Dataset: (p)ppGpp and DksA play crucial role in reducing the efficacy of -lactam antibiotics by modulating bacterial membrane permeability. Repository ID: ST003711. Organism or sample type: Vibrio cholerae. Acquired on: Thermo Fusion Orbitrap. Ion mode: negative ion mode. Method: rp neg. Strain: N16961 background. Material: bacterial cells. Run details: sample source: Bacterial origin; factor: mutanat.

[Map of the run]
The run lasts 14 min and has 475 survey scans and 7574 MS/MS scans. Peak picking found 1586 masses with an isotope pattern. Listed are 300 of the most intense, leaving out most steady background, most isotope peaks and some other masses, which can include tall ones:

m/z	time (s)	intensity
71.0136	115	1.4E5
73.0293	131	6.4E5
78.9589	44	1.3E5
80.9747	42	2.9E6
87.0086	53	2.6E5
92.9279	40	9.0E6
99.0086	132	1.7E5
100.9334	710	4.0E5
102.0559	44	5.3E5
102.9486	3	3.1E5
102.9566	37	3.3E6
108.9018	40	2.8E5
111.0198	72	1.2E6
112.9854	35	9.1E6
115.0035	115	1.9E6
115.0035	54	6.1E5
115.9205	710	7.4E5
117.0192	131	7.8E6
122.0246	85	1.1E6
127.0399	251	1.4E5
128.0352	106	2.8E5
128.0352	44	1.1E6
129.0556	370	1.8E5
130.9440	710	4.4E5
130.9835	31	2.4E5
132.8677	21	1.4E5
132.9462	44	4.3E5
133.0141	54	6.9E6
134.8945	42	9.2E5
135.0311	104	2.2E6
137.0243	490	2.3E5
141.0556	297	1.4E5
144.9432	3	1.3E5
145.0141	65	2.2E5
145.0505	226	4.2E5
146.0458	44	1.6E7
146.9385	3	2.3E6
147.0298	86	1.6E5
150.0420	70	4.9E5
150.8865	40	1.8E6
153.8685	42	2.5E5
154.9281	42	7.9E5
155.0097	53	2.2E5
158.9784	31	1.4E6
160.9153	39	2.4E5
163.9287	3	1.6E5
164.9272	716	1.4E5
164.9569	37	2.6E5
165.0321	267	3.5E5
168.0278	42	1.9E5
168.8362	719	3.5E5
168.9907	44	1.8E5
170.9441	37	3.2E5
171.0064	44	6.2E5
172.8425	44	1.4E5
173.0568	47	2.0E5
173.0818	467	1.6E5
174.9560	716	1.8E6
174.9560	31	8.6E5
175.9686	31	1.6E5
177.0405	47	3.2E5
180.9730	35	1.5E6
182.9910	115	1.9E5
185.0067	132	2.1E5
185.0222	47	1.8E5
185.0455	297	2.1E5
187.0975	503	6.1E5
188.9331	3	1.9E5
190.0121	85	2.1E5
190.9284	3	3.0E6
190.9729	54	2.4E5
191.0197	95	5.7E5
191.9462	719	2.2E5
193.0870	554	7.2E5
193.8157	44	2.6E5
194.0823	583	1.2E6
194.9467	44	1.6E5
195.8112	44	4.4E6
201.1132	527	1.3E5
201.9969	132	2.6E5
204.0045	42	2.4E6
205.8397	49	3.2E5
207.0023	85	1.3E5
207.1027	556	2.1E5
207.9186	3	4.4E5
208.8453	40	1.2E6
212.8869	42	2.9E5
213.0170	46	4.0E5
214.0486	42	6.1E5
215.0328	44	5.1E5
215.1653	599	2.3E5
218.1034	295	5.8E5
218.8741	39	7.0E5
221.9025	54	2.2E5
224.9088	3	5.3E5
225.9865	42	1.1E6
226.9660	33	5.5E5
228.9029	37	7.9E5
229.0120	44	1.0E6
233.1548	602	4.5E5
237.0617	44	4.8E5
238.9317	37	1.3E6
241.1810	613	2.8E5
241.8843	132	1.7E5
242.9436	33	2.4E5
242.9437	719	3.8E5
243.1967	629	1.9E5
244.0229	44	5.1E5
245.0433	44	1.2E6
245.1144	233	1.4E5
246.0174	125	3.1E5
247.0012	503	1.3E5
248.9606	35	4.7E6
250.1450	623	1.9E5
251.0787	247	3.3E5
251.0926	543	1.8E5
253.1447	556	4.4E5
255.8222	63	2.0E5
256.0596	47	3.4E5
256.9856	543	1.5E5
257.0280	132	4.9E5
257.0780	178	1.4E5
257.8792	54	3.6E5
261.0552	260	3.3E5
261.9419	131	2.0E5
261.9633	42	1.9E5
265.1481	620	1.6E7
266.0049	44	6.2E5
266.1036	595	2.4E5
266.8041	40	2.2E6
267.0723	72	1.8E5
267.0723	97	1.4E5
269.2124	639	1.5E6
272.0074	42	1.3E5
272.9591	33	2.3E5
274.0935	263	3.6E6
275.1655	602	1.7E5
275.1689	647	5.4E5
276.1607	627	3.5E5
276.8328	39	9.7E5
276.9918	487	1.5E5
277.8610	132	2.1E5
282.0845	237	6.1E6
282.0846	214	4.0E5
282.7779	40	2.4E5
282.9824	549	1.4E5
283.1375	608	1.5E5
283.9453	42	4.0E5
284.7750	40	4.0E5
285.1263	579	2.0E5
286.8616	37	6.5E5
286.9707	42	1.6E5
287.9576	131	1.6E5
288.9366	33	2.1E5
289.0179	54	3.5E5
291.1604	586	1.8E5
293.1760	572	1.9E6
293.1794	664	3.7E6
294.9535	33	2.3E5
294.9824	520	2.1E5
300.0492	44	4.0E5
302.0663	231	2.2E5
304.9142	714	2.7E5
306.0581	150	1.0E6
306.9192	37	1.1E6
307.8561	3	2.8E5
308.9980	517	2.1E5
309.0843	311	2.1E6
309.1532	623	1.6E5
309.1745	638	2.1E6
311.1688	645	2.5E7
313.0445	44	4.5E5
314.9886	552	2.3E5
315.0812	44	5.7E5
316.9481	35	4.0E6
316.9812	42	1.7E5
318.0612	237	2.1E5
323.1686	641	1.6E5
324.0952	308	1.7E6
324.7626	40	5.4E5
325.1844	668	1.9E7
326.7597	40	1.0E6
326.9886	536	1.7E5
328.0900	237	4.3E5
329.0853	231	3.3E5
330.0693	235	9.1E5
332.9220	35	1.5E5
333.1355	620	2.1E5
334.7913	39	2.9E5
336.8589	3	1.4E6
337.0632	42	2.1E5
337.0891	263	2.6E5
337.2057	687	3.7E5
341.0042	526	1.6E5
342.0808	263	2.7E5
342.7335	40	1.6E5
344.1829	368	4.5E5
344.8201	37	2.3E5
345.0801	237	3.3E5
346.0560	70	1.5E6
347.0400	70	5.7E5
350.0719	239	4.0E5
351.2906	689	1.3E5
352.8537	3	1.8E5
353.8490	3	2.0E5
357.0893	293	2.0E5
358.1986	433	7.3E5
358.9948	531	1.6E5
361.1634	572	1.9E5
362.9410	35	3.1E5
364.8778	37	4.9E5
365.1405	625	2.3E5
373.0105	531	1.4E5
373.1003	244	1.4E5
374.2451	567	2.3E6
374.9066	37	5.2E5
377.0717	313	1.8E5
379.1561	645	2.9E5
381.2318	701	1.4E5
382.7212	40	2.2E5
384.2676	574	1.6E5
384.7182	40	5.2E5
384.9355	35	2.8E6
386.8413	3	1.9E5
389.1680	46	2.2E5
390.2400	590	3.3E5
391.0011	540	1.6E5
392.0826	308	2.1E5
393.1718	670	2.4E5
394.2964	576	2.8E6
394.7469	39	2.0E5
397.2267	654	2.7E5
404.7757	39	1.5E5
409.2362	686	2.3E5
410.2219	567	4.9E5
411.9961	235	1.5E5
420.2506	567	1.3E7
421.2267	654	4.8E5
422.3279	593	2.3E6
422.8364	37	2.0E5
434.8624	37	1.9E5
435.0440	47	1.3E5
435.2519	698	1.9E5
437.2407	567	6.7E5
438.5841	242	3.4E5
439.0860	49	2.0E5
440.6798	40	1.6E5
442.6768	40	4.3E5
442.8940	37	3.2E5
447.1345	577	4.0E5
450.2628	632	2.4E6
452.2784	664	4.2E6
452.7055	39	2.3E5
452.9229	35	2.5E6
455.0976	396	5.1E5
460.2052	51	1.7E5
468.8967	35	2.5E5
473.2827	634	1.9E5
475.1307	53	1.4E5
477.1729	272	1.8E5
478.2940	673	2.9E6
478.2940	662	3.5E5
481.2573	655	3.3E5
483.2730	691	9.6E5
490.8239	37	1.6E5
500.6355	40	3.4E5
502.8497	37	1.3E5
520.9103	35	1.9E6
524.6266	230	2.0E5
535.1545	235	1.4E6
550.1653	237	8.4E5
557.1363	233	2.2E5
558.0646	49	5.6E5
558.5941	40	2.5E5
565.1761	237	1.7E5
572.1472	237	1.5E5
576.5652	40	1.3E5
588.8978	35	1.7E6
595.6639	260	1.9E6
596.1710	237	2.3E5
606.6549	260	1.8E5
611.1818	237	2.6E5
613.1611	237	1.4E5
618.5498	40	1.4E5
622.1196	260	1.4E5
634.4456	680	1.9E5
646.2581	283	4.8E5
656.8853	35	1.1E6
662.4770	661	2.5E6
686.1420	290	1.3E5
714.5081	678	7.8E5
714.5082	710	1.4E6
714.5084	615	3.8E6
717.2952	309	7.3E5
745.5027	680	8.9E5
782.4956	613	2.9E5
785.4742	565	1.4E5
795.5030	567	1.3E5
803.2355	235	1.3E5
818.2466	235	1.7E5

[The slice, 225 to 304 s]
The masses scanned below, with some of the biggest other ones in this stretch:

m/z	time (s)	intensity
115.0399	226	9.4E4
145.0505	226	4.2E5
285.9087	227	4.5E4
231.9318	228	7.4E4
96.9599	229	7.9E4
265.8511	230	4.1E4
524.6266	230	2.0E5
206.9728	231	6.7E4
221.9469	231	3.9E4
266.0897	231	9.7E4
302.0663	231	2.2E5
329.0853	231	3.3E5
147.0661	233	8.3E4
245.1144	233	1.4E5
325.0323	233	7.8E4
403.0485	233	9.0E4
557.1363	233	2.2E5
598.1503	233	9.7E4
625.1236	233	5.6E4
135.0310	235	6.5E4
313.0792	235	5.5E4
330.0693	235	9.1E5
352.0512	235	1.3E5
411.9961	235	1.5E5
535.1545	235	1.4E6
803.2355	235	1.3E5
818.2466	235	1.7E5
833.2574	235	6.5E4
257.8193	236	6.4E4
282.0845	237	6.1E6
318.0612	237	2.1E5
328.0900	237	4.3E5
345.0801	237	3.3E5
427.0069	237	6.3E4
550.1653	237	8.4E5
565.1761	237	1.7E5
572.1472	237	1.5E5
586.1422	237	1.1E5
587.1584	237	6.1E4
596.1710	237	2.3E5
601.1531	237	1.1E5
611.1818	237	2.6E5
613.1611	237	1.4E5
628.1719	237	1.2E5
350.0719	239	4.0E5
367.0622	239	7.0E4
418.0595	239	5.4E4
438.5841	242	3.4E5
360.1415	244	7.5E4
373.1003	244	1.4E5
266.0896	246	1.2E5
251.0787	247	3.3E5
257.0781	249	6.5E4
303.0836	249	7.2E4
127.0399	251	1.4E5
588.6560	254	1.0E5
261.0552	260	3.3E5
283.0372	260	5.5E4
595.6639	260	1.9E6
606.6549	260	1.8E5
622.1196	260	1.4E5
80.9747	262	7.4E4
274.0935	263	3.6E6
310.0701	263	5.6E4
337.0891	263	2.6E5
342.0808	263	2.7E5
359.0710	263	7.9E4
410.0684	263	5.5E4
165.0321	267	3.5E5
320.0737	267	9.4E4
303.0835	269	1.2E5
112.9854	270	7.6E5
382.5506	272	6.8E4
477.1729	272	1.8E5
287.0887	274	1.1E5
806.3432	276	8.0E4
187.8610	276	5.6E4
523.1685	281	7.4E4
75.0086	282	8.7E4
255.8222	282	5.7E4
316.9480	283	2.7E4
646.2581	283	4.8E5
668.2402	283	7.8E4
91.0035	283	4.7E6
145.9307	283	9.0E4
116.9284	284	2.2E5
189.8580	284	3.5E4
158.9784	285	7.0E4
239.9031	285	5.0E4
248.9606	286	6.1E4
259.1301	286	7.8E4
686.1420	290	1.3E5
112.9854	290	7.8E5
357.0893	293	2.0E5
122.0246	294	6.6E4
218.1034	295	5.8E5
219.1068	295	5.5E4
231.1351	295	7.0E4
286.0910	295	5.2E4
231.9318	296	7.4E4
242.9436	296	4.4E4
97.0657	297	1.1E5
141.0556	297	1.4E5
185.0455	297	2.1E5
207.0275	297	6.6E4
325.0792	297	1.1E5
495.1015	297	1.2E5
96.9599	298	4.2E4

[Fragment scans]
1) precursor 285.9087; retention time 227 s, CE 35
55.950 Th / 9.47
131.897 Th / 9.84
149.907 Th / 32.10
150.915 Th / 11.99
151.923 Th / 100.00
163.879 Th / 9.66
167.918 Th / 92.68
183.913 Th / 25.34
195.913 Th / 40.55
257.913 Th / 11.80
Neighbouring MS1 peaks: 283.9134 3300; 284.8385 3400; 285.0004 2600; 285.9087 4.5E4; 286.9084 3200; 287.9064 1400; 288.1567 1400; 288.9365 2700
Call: Reads as inorganic or metal-containing ion. Estimated probability 0.80.

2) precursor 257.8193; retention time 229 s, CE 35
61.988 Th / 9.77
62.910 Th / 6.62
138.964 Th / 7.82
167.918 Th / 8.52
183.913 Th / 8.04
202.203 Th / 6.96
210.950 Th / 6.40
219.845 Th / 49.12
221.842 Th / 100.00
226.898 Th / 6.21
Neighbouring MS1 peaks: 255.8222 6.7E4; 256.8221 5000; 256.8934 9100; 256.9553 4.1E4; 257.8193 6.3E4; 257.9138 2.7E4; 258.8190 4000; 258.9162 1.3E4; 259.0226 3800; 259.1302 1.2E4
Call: Reads as inorganic or metal-containing ion. Estimated probability 0.80.

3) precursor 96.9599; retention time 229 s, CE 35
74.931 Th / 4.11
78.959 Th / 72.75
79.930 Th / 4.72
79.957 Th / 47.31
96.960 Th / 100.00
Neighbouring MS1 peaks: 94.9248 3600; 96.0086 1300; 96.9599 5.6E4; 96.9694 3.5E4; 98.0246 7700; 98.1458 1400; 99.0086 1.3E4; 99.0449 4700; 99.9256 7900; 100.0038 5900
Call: Reads as inorganic or metal-containing ion. Estimated probability 0.65.

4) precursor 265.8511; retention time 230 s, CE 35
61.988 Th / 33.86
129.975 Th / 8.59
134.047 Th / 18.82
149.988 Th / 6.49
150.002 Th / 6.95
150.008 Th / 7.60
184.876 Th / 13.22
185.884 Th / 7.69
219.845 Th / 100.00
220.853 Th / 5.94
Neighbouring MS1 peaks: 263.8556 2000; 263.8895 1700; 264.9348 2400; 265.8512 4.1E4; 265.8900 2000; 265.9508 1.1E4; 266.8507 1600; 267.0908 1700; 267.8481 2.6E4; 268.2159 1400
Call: Reads as inorganic or metal-containing ion. Estimated probability 0.80.

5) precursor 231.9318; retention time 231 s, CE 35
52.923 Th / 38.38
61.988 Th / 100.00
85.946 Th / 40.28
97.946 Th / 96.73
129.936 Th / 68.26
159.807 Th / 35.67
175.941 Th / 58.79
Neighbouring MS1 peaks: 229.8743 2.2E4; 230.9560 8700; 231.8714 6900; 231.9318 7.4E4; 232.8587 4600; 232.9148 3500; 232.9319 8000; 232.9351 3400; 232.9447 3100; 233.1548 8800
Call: Reads as inorganic or metal-containing ion. Estimated probability 0.80.

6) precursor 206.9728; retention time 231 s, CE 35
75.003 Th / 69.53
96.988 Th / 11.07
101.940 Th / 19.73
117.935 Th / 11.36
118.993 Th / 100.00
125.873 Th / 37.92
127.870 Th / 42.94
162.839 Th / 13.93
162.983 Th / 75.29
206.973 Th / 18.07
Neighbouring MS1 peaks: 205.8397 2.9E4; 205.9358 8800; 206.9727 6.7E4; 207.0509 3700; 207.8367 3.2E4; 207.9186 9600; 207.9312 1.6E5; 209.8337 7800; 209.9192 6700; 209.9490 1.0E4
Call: Reads as inorganic or metal-containing ion. Estimated probability 0.80.

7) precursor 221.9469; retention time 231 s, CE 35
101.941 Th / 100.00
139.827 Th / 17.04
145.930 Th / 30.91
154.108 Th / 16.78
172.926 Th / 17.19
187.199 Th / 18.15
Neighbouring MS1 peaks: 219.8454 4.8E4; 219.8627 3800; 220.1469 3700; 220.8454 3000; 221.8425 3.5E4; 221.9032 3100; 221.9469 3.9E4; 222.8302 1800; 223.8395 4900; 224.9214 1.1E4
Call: Reads as inorganic or metal-containing ion. Estimated probability 0.65.

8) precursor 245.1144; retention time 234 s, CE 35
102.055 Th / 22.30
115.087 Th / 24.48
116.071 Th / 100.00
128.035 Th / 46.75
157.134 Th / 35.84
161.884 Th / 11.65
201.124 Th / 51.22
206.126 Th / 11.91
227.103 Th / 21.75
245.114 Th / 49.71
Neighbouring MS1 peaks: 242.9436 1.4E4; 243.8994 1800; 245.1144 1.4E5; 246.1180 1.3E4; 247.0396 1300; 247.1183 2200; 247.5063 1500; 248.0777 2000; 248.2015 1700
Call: [M-H]- of C10H18N2O5; a weak lead is Val-Glu, CC(C)C(N)C(=O)NC(CCC(=O)O)C(=O)O or something close to it. Estimated probability 0.57. Likely class: Carboxylic acids and derivatives.
Annotated peaks:
- 245.114 = C10H17N2O5- (precursor)
- 227.103 = C10H15N2O4- (loss of H2O)
- 201.124 = C9H17N2O3- (loss of CO2)
- 157.134 = C8H17N2O- (loss of C2O4)
- 128.035 = C5H6NO3-
- 116.071 = C5H10NO2-
- 115.087 = C5H11N2O-
- 102.055 = C4H8NO2-

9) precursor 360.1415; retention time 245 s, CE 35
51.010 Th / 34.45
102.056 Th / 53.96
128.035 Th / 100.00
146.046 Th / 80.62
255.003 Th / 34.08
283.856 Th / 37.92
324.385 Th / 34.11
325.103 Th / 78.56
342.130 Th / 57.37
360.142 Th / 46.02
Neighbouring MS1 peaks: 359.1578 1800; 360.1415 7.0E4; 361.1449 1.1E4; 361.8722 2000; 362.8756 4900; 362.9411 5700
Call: Tentative composition C14H22N3O8-. Estimated probability 0.74.
Annotated peaks:
- 360.142 = C14H22N3O8- (precursor)
- 342.130 = C14H20N3O7- (loss of H2O)
- 325.103 = C14H17N2O7- (loss of H2O + NH3)
- 146.046 = C5H8NO4-
- 128.035 = C5H6NO3-
- 102.056 = C4H8NO2-
Chance of each structure for C14H23N3O8 [M-H]-:
- Asp-Val-Glu, CC(C)C(NC(=O)C(N)CC(=O)O)C(=O)NC(CCC(=O)O)C(=O)O 0.13
- Val-Asp-Glu, CC(C)C(N)C(=O)NC(CC(=O)O)C(=O)NC(CCC(=O)O)C(=O)O 0.11
- none of these 0.76

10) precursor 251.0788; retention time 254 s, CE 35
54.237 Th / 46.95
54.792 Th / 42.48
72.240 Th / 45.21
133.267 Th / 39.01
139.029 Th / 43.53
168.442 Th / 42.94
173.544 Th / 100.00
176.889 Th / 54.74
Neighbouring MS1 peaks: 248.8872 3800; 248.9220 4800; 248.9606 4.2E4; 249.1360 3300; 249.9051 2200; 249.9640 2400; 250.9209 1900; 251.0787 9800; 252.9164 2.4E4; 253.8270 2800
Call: Tentative composition C10H11N4O4-. This scan alone may not settle the call. Some main peaks are unassigned, so the spectrum may be mixed.

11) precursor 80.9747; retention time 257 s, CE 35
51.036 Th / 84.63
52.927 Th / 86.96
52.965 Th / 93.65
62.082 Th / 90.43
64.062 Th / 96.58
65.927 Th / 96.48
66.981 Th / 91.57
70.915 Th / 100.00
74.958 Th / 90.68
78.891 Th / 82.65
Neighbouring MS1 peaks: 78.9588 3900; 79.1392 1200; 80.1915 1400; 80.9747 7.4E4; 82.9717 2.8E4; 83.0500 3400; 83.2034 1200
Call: Reads as inorganic or metal-containing ion. Estimated probability 0.65.

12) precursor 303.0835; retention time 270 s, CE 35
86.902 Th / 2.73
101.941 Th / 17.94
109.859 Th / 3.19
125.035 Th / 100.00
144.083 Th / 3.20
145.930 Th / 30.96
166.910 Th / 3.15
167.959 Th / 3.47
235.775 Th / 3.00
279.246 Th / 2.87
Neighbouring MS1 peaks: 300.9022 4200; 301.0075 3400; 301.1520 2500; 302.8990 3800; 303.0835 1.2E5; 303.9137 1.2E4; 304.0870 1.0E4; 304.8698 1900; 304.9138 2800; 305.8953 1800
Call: Tentative composition C11H15N2O8-. This spectrum alone may not be enough to confirm it. Estimated probability 0.84.
Annotated peaks:
- 125.035 = C5H5N2O2-

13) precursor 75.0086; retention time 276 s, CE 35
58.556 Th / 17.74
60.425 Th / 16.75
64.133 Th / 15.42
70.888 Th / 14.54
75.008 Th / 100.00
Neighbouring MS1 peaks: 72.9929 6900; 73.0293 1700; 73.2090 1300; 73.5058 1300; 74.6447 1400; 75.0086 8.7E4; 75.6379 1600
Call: The ion is C2H3O3-. This scan alone may not settle the call.

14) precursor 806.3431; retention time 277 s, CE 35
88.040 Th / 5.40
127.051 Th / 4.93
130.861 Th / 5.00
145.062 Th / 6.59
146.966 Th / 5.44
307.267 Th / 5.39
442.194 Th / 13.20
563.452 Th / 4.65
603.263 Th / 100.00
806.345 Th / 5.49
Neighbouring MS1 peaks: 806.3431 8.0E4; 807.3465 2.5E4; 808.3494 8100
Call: C32H52N7O17-; most likely C32H53N7O17 as [M-H]-. No structure assigned. This scan alone may not settle the call. Estimated probability 0.86.
Annotated peaks:
- 806.345 = C32H52N7O17- (precursor)
- 603.263 = C24H39N6O12-
- 145.062 = C5H9N2O3-
- 127.051 = C5H7N2O2-
- 88.040 = C3H6NO2-
Chance of each structure for C32H53N7O17 [M-H]-:
- CC(=O)NC1C(O)OC(CO)C(O)C1OC(C)C(=O)NC(C)C(=O)NC(CCC(=O)NC(CCCC(N)C(=O)O)C(=O)NC(C)C(=O)NC(C)C(=O)O)C(=O)O 0.43
- none of these 0.57

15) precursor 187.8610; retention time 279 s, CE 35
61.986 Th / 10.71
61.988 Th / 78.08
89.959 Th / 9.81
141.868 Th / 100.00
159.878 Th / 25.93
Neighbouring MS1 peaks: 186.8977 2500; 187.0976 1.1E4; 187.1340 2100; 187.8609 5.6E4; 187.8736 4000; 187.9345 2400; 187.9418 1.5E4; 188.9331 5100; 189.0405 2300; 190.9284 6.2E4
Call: Reads as inorganic or metal-containing ion. This scan alone may not settle the call. Estimated probability 0.78.

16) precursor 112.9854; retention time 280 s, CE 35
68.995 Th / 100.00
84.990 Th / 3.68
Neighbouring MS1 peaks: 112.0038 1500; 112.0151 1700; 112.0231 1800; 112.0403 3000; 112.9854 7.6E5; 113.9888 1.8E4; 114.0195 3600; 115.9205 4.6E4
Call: [M-H]- of C2HF3O2, probably Trifluoroacetic acid, O=C(O)C(F)(F)F. Estimated probability 0.81. Likely class: Carboxylic acids and derivatives.
Annotated peaks:
- 68.995 = CF3- (loss of CO2)
Chance of each structure for C2HF3O2 [M-H]-:
- Trifluoroacetic acid, O=C(O)C(F)(F)F 0.81
- none of these 0.19

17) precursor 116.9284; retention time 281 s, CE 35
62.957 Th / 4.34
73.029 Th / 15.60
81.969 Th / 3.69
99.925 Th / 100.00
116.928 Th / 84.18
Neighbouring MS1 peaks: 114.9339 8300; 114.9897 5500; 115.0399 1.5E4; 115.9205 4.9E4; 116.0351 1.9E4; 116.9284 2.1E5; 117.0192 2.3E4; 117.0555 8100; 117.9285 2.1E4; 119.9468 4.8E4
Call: Reads as inorganic or metal-containing ion. Estimated probability 0.65.

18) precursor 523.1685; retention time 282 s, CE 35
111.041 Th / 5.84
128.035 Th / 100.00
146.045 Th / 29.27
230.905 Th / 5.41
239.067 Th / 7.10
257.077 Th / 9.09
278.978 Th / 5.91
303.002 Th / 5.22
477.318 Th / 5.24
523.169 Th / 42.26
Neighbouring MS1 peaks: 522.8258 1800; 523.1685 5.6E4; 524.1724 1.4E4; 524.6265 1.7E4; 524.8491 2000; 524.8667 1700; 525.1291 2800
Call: C22H27N4O11-; most likely C22H28N4O11 as [M-H]-. No structure assigned. Estimated probability 0.88.
Annotated peaks:
- 523.169 = C22H27N4O11- (precursor)
- 257.077 = C10H13N2O6-
- 239.067 = C10H11N2O5-
- 146.045 = C5H8NO4-
- 128.035 = C5H6NO3-
Chance of each structure for C22H28N4O11 [M-H]-:
- Nc1ccc(C(=O)NC(CCC(=O)NC(CCC(=O)NC(CCC(=O)O)C(=O)O)C(=O)O)C(=O)O)cc1 0.49
- Nc1ccc(C(=O)NC(CCC(=O)O)C(=O)NC(CCC(=O)O)C(=O)NC(CCC(=O)O)C(=O)O)cc1 0.03
- none of these 0.48

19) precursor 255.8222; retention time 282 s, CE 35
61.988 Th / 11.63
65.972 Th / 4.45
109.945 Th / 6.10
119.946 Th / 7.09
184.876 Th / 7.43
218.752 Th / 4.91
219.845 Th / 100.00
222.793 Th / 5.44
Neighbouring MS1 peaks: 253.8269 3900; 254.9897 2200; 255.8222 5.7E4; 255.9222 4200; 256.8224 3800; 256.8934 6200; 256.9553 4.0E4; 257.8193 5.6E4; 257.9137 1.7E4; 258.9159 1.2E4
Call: Reads as inorganic or metal-containing ion. Estimated probability 0.80.

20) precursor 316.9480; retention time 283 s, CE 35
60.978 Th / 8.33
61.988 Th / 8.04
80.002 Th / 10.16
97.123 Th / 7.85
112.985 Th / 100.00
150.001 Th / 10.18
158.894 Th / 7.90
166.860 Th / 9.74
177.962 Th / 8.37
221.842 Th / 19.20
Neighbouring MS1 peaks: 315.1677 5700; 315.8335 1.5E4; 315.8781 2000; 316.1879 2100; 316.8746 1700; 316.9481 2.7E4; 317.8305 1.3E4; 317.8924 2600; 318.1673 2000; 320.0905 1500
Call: Reads as inorganic or metal-containing ion. Estimated probability 0.80.

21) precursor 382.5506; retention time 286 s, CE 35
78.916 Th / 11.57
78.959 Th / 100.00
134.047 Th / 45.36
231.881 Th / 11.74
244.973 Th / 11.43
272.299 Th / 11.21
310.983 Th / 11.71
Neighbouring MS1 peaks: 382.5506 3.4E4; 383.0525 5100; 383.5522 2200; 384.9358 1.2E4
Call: Reads as inorganic or metal-containing ion. Estimated probability 0.65.

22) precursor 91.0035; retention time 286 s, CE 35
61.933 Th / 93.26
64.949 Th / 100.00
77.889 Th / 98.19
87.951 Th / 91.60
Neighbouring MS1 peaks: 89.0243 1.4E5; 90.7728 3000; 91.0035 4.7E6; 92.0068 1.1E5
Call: Reads as inorganic or metal-containing ion. Estimated probability 0.65.

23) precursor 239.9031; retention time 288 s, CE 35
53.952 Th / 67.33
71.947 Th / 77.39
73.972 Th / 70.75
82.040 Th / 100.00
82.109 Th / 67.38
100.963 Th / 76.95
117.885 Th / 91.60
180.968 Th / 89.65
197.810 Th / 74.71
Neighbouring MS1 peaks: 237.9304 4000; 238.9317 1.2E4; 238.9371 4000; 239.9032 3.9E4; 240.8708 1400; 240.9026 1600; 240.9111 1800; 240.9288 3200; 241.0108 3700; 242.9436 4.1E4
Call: Reads as inorganic or metal-containing ion. Estimated probability 0.65.

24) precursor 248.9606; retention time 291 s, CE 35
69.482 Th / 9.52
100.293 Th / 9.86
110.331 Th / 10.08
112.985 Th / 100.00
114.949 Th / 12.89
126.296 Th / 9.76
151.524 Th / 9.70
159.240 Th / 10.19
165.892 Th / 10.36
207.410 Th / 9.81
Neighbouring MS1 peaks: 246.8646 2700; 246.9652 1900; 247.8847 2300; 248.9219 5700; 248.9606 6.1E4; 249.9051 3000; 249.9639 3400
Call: Reads as inorganic or metal-containing ion. This scan alone may not settle the call. Estimated probability 0.78.

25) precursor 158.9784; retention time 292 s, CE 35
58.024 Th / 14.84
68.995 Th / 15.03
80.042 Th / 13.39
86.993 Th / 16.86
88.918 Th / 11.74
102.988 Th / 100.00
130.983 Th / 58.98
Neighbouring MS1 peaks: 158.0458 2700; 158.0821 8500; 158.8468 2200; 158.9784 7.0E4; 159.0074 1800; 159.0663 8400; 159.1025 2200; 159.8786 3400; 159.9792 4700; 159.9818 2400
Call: Probably not a sample metabolite as such: magnesium adduct ion, MgC3H3O6-. This scan alone may not settle the call. Estimated probability 0.84.

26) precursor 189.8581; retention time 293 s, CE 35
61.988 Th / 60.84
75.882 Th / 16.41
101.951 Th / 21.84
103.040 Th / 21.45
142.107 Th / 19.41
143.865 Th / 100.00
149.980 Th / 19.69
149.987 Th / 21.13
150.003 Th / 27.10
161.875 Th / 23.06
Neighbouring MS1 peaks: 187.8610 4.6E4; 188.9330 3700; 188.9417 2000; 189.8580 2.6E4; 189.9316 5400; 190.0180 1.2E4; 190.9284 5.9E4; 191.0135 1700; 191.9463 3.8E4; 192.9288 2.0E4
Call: Reads as inorganic or metal-containing ion. This scan alone may not settle the call. Estimated probability 0.78.

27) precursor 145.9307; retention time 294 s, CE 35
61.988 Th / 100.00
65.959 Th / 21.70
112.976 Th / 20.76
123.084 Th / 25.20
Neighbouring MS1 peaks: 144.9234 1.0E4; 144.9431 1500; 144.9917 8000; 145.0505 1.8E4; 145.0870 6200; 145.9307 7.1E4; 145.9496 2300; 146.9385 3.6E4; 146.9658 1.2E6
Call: Reads as inorganic or metal-containing ion. Estimated probability 0.65.

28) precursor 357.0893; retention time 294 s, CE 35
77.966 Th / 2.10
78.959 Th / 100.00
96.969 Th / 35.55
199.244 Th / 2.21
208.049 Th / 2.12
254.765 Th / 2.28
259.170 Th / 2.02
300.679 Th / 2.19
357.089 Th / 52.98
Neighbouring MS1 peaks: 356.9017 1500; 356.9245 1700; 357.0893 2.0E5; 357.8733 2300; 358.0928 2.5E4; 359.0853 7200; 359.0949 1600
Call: [M-H]- of C11H23N2O7PS; best candidate, uncertain: Phosphopantetheine, CC(C)(COP(=O)(O)O)C(O)C(=O)NCCC(=O)NCCS. Estimated probability 0.55.
Annotated peaks:
- 357.089 = C11H22N2O7PS- (precursor)
- 96.969 = H2O4P-
- 78.959 = O3P-
Chance of each structure for C11H23N2O7PS [M-H]-:
- Phosphopantetheine, CC(C)(COP(=O)(O)O)C(O)C(=O)NCCC(=O)NCCS 0.55
- CC(C)(CO)C(OP(=O)(O)O)C(=O)NCCC(=O)NCCS 0.04
- none of these 0.41

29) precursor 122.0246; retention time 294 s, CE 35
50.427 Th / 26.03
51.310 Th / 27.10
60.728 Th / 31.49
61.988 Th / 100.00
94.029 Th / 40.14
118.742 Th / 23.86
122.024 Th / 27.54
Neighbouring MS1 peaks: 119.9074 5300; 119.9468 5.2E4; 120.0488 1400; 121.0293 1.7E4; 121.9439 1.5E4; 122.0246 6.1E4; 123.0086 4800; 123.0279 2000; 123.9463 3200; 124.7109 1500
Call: Tentative composition C6H4NO2-. Some main peaks are unassigned, so the spectrum may be mixed.

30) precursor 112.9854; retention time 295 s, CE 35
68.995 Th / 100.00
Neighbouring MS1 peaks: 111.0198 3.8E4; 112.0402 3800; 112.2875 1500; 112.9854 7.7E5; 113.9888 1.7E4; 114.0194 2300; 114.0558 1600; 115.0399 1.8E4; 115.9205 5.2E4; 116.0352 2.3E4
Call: [M-H]- of C2HF3O2, probably Trifluoroacetic acid, O=C(O)C(F)(F)F. Estimated probability 0.76. Likely class: Carboxylic acids and derivatives. This scan alone may not settle the call.
Annotated peaks:
- 68.995 = CF3- (loss of CO2)
Chance of each structure for C2HF3O2 [M-H]-:
- Trifluoroacetic acid, O=C(O)C(F)(F)F 0.76
- none of these 0.24

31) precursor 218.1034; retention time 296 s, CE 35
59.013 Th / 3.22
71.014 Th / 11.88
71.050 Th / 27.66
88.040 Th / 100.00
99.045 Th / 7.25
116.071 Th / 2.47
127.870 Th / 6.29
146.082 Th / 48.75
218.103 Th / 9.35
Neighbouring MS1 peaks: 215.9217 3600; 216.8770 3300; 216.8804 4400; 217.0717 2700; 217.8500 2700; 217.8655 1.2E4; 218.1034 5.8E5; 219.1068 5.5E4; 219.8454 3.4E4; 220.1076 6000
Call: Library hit: pantothenic acid; C9H17NO5; [M-H]-; CC(C)(CO)C(O)C(=O)NCCC(=O)O. (Organic oxygen compounds > Organooxygen compounds).
Annotated peaks:
- 218.103 = C9H16NO5- (precursor)
- 146.082 = C6H12NO3- from *NC(=O)C(O)C(C)(C)CO
- 116.071 = C5H10NO2-
- 99.045 = C5H7O2-
- 88.040 = C3H6NO2-
- 71.050 = C4H7O- from *C(C)(C)CO
- 71.014 = C3H3O2-
- 59.013 = C2H3O2- acetate or sugar cross-ring ion

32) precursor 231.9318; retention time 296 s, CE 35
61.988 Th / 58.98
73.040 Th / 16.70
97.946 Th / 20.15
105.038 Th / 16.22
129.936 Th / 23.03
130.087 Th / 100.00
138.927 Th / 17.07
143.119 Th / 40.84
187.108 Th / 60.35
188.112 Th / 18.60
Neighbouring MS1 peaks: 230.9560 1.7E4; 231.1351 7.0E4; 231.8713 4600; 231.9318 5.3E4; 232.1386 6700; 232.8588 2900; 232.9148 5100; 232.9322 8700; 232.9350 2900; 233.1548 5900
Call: Reads as inorganic or metal-containing ion. This scan alone may not settle the call. Estimated probability 0.78.

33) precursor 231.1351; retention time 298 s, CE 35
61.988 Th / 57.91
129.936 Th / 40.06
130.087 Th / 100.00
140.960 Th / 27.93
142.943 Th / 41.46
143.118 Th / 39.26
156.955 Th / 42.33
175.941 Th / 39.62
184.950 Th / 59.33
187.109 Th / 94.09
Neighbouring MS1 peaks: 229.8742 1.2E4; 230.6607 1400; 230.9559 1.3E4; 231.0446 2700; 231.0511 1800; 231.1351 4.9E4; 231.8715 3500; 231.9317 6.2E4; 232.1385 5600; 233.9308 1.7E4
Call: The ion is C10H19N2O4-. Some main peaks are unassigned, so the spectrum may be mixed.

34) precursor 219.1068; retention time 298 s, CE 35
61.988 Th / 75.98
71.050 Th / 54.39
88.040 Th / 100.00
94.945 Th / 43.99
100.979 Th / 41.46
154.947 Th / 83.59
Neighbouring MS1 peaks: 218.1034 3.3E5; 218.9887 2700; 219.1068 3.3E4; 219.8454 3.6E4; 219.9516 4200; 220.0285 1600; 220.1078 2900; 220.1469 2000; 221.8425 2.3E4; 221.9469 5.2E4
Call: Tentative composition C9H16NO5-. The selected precursor is its M+1 isotope peak. Estimated probability 0.74. The spectrum may be mixed.

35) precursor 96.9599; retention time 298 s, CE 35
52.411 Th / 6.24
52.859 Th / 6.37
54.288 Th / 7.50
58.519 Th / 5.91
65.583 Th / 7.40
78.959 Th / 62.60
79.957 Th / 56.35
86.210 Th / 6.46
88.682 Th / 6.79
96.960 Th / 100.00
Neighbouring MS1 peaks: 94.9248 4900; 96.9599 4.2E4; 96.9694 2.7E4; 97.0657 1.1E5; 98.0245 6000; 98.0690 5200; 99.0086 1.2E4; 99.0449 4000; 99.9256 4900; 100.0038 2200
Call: Reads as inorganic or metal-containing ion. This scan alone may not settle the call. Estimated probability 0.78. The spectrum may be mixed.

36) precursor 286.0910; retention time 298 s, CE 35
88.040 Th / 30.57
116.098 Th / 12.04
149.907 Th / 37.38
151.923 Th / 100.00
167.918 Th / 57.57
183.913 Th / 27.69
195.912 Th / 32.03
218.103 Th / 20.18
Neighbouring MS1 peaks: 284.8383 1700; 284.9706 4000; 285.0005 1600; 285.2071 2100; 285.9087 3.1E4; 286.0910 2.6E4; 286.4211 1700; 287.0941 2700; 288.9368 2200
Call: Appears at about the same time as scan 31, and the two masses fit one molecule, C9H17NO5, as [M-H]- there and [M-H+HCOONa]- here. So this ion is probably C10H17NNaO7-.

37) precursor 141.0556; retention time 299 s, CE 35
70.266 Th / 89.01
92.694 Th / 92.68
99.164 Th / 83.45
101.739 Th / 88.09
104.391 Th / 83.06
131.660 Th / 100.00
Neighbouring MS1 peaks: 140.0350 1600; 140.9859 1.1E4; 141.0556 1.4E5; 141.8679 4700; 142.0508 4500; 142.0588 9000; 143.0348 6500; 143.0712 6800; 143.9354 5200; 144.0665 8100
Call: Tentative composition C7H9O3-. This scan alone may not settle the call. Some main peaks are unassigned, so the spectrum may be mixed.

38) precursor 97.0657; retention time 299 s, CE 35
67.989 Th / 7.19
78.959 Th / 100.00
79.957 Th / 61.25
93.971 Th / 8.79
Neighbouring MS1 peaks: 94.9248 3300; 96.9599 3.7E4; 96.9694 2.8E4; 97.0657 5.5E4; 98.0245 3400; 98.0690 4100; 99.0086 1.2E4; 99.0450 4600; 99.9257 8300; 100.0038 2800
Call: Tentative composition C6H9O-. May be an in-source fragment. Some main peaks are unassigned, so the spectrum may be mixed. The spectrum may be mixed.

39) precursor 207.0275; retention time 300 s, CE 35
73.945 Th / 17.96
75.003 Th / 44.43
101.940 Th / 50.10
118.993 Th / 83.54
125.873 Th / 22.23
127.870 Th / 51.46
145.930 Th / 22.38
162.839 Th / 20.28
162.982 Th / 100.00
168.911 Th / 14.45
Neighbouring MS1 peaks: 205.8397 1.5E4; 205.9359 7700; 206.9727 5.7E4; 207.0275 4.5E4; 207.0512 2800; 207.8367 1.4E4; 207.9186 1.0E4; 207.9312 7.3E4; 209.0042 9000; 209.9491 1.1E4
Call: The ion is C8H8NaO5-. Another ion of the same compound would help confirm this. Some main peaks are unassigned, so the spectrum may be mixed. The spectrum may be mixed.

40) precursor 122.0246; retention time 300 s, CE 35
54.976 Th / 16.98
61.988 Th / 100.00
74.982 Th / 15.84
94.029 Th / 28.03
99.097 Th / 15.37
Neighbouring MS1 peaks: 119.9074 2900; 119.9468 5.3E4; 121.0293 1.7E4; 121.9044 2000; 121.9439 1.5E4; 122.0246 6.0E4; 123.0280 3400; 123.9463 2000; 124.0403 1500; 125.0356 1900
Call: The ion is C6H4NO2-. This scan alone may not settle the call. Some main peaks are unassigned, so the spectrum may be mixed.

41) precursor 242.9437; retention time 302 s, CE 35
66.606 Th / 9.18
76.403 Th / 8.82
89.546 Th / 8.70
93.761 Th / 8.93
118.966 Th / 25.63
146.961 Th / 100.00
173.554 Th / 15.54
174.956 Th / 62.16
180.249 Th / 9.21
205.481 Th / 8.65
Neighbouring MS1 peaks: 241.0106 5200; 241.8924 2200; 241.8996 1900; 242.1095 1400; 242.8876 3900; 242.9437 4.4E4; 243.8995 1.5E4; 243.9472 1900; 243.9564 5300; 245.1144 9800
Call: Reads as inorganic or metal-containing ion. This scan alone may not settle the call. Estimated probability 0.78.

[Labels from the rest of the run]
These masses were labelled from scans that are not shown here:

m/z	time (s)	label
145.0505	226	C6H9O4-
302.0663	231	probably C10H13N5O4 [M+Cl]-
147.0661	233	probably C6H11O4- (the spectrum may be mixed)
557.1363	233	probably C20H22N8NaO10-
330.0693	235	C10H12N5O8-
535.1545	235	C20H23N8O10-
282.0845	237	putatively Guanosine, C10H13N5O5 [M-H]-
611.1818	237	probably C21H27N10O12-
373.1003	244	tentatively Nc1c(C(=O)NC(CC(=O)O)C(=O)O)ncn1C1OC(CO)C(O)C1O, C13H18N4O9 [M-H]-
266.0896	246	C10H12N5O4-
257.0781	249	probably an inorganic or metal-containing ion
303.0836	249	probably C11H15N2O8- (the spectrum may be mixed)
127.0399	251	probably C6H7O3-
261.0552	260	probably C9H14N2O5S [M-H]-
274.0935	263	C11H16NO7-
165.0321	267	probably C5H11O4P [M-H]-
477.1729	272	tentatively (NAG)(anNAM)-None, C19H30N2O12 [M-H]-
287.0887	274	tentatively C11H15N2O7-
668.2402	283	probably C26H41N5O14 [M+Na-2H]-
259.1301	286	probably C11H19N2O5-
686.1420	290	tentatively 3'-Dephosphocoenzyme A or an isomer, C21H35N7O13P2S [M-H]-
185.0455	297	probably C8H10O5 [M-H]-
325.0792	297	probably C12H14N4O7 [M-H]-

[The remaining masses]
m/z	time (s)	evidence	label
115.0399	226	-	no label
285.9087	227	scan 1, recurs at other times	probably an inorganic or metal-containing ion (perhaps background, or a peak's tail)
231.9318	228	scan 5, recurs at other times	probably an inorganic or metal-containing ion (perhaps background, or a peak's tail)
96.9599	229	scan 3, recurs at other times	probably an inorganic or metal-containing ion (perhaps background, or a peak's tail)
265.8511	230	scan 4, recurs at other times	probably an inorganic or metal-containing ion (perhaps background, or a peak's tail)
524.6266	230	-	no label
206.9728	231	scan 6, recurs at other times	probably an inorganic or metal-containing ion (perhaps background, or a peak's tail)
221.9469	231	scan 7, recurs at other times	probably an inorganic or metal-containing ion (perhaps background, or a peak's tail)
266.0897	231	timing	probably [M-H]- of the molecule that gives 302.0663 (C10H13N5O4)
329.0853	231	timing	probably [M+NO3]- of the molecule that gives 302.0663 (C10H13N5O4)
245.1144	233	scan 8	tentatively Val-Glu or an isomer, C10H18N2O5 [M-H]-
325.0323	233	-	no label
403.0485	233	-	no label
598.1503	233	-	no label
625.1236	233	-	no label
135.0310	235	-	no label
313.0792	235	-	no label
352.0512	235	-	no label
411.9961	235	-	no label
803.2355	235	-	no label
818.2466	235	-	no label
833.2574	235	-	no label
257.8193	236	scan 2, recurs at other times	probably an inorganic or metal-containing ion (perhaps background, or a peak's tail)
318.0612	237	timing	probably [M+Cl]- of the molecule that gives 282.0845 (putatively Guanosine)
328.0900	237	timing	probably [M+HCOO]- of the molecule that gives 282.0845 (putatively Guanosine)
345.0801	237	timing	probably [M+NO3]- of the molecule that gives 282.0845 (putatively Guanosine)
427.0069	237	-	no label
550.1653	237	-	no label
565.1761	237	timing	probably [2M-H]- of the molecule that gives 282.0845 (putatively Guanosine)
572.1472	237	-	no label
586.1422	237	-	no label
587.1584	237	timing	probably [2M+Na-2H]- of the molecule that gives 282.0845 (putatively Guanosine)
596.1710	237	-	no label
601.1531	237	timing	probably [M+Cl]- of the molecule that gives 611.1818 (C20H26N10O10)
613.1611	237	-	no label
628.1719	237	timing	probably [M+NO3]- of the molecule that gives 611.1818 (C20H26N10O10)
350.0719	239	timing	probably [M-H+HCOONa]- of the molecule that gives 282.0845 (putatively Guanosine)
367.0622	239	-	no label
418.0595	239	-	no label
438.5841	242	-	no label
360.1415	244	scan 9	tentatively C14H22N3O8-
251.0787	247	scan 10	tentatively C10H11N4O4- (the spectrum may be mixed)
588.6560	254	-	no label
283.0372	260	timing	probably [M+Na-2H]- of the molecule that gives 261.0552 (C9H14N2O5S)
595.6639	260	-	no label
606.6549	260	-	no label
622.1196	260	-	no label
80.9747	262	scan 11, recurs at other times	probably an inorganic or metal-containing ion (perhaps background, or a peak's tail)
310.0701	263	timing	probably [M+Cl]- of the molecule that gives 274.0935 (C11H17NO7)
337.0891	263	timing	probably [M+NO3]- of the molecule that gives 274.0935 (C11H17NO7)
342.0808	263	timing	probably [M-H+HCOONa]- of the molecule that gives 274.0935 (C11H17NO7)
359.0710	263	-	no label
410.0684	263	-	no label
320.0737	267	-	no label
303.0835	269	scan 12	tentatively C11H15N2O8-
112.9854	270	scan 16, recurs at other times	likely Trifluoroacetic acid, C2HF3O2 [M-H]-, usually a lab contaminant (perhaps background, or a peak's tail)
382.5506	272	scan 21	probably an inorganic or metal-containing ion
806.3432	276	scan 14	probably C32H53N7O17 [M-H]-
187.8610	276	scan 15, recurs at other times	probably an inorganic or metal-containing ion (perhaps background, or a peak's tail)
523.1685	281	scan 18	probably C22H28N4O11 [M-H]-
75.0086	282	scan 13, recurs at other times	probably C2H3O3- (perhaps background, or a peak's tail)
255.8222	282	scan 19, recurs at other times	probably an inorganic or metal-containing ion (perhaps background, or a peak's tail)
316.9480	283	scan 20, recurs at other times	probably an inorganic or metal-containing ion (perhaps background, or a peak's tail)
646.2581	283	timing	probably [M-H]- of the molecule that gives 668.2402 (C26H41N5O14)
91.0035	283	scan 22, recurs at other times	probably an inorganic or metal-containing ion (perhaps background, or a peak's tail)
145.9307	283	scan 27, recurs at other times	probably an inorganic or metal-containing ion (perhaps background, or a peak's tail)
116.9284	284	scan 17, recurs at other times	probably an inorganic or metal-containing ion (perhaps background, or a peak's tail)
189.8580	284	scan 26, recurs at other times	probably an inorganic or metal-containing ion (perhaps background, or a peak's tail)
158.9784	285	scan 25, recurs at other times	probably a magnesium adduct ion (perhaps background, or a peak's tail)
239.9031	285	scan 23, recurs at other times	probably an inorganic or metal-containing ion (perhaps background, or a peak's tail)
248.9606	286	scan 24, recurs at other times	probably an inorganic or metal-containing ion (perhaps background, or a peak's tail)
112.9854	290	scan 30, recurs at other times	likely Trifluoroacetic acid, C2HF3O2 [M-H]-, usually a lab contaminant (perhaps background, or a peak's tail)
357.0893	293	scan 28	tentatively Phosphopantetheine, C11H23N2O7PS [M-H]-
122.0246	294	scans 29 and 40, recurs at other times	tentatively C6H4NO2- (the spectrum may be mixed) (perhaps background, or a peak's tail)
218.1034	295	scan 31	putatively pantothenic acid, C9H17NO5 [M-H]-
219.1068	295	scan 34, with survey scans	probably an isotope peak of 218.1034
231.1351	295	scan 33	probably C10H19N2O4- (the spectrum may be mixed)
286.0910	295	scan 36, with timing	probably [M-H+HCOONa]- of the molecule that gives 218.1034 (putatively pantothenic acid)
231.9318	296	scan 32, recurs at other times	probably an inorganic or metal-containing ion (perhaps background, or a peak's tail)
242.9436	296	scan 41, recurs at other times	probably an inorganic or metal-containing ion (perhaps background, or a peak's tail)
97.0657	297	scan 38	tentatively C6H9O- (the spectrum may be mixed)
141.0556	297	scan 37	tentatively C7H9O3- (the spectrum may be mixed)
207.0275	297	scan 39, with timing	probably [M+Na-2H]- of the molecule that gives 185.0455 (C8H10O5)
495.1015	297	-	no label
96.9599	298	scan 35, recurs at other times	probably an inorganic or metal-containing ion (perhaps background, or a peak's tail)

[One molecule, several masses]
- At 231 s, 3 masses probably come from one molecule, C10H13N5O4: 302.0663 [M+Cl]-, 266.0897 [M-H]- and 329.0853 [M+NO3]-.
- At 237 s, 7 masses probably come from one molecule, putatively Guanosine (C10H13N5O5): 282.0845 [M-H]-, 328.0900 [M+HCOO]-, 318.0612 [M+Cl]-, 345.0801 [M+NO3]-, 350.0719 [M-H+HCOONa]-, 565.1761 [2M-H]- and 587.1584 [2M+Na-2H]-.
- At 237 s, 3 masses probably come from one molecule, C20H26N10O10: 611.1818 [M+HCOO]-, 601.1531 [M+Cl]- and 628.1719 [M+NO3]-.
- At 260 s, 2 masses probably come from one molecule, C9H14N2O5S: 261.0552 [M-H]- and 283.0372 [M+Na-2H]-.
- At 263 s, 4 masses probably come from one molecule, C11H17NO7: 274.0935 [M-H]-, 310.0701 [M+Cl]-, 337.0891 [M+NO3]- and 342.0808 [M-H+HCOONa]-.
- At 283 s, 2 masses probably come from one molecule, C26H41N5O14: 668.2402 [M+Na-2H]- and 646.2581 [M-H]-.
- At 295 s, 2 masses probably come from one molecule, putatively pantothenic acid (C9H17NO5): 218.1034 [M-H]- and 286.0910 [M-H+HCOONa]-.
- At 297 s, 2 masses probably come from one molecule, C8H10O5: 185.0455 [M-H]- and 207.0275 [M+Na-2H]-.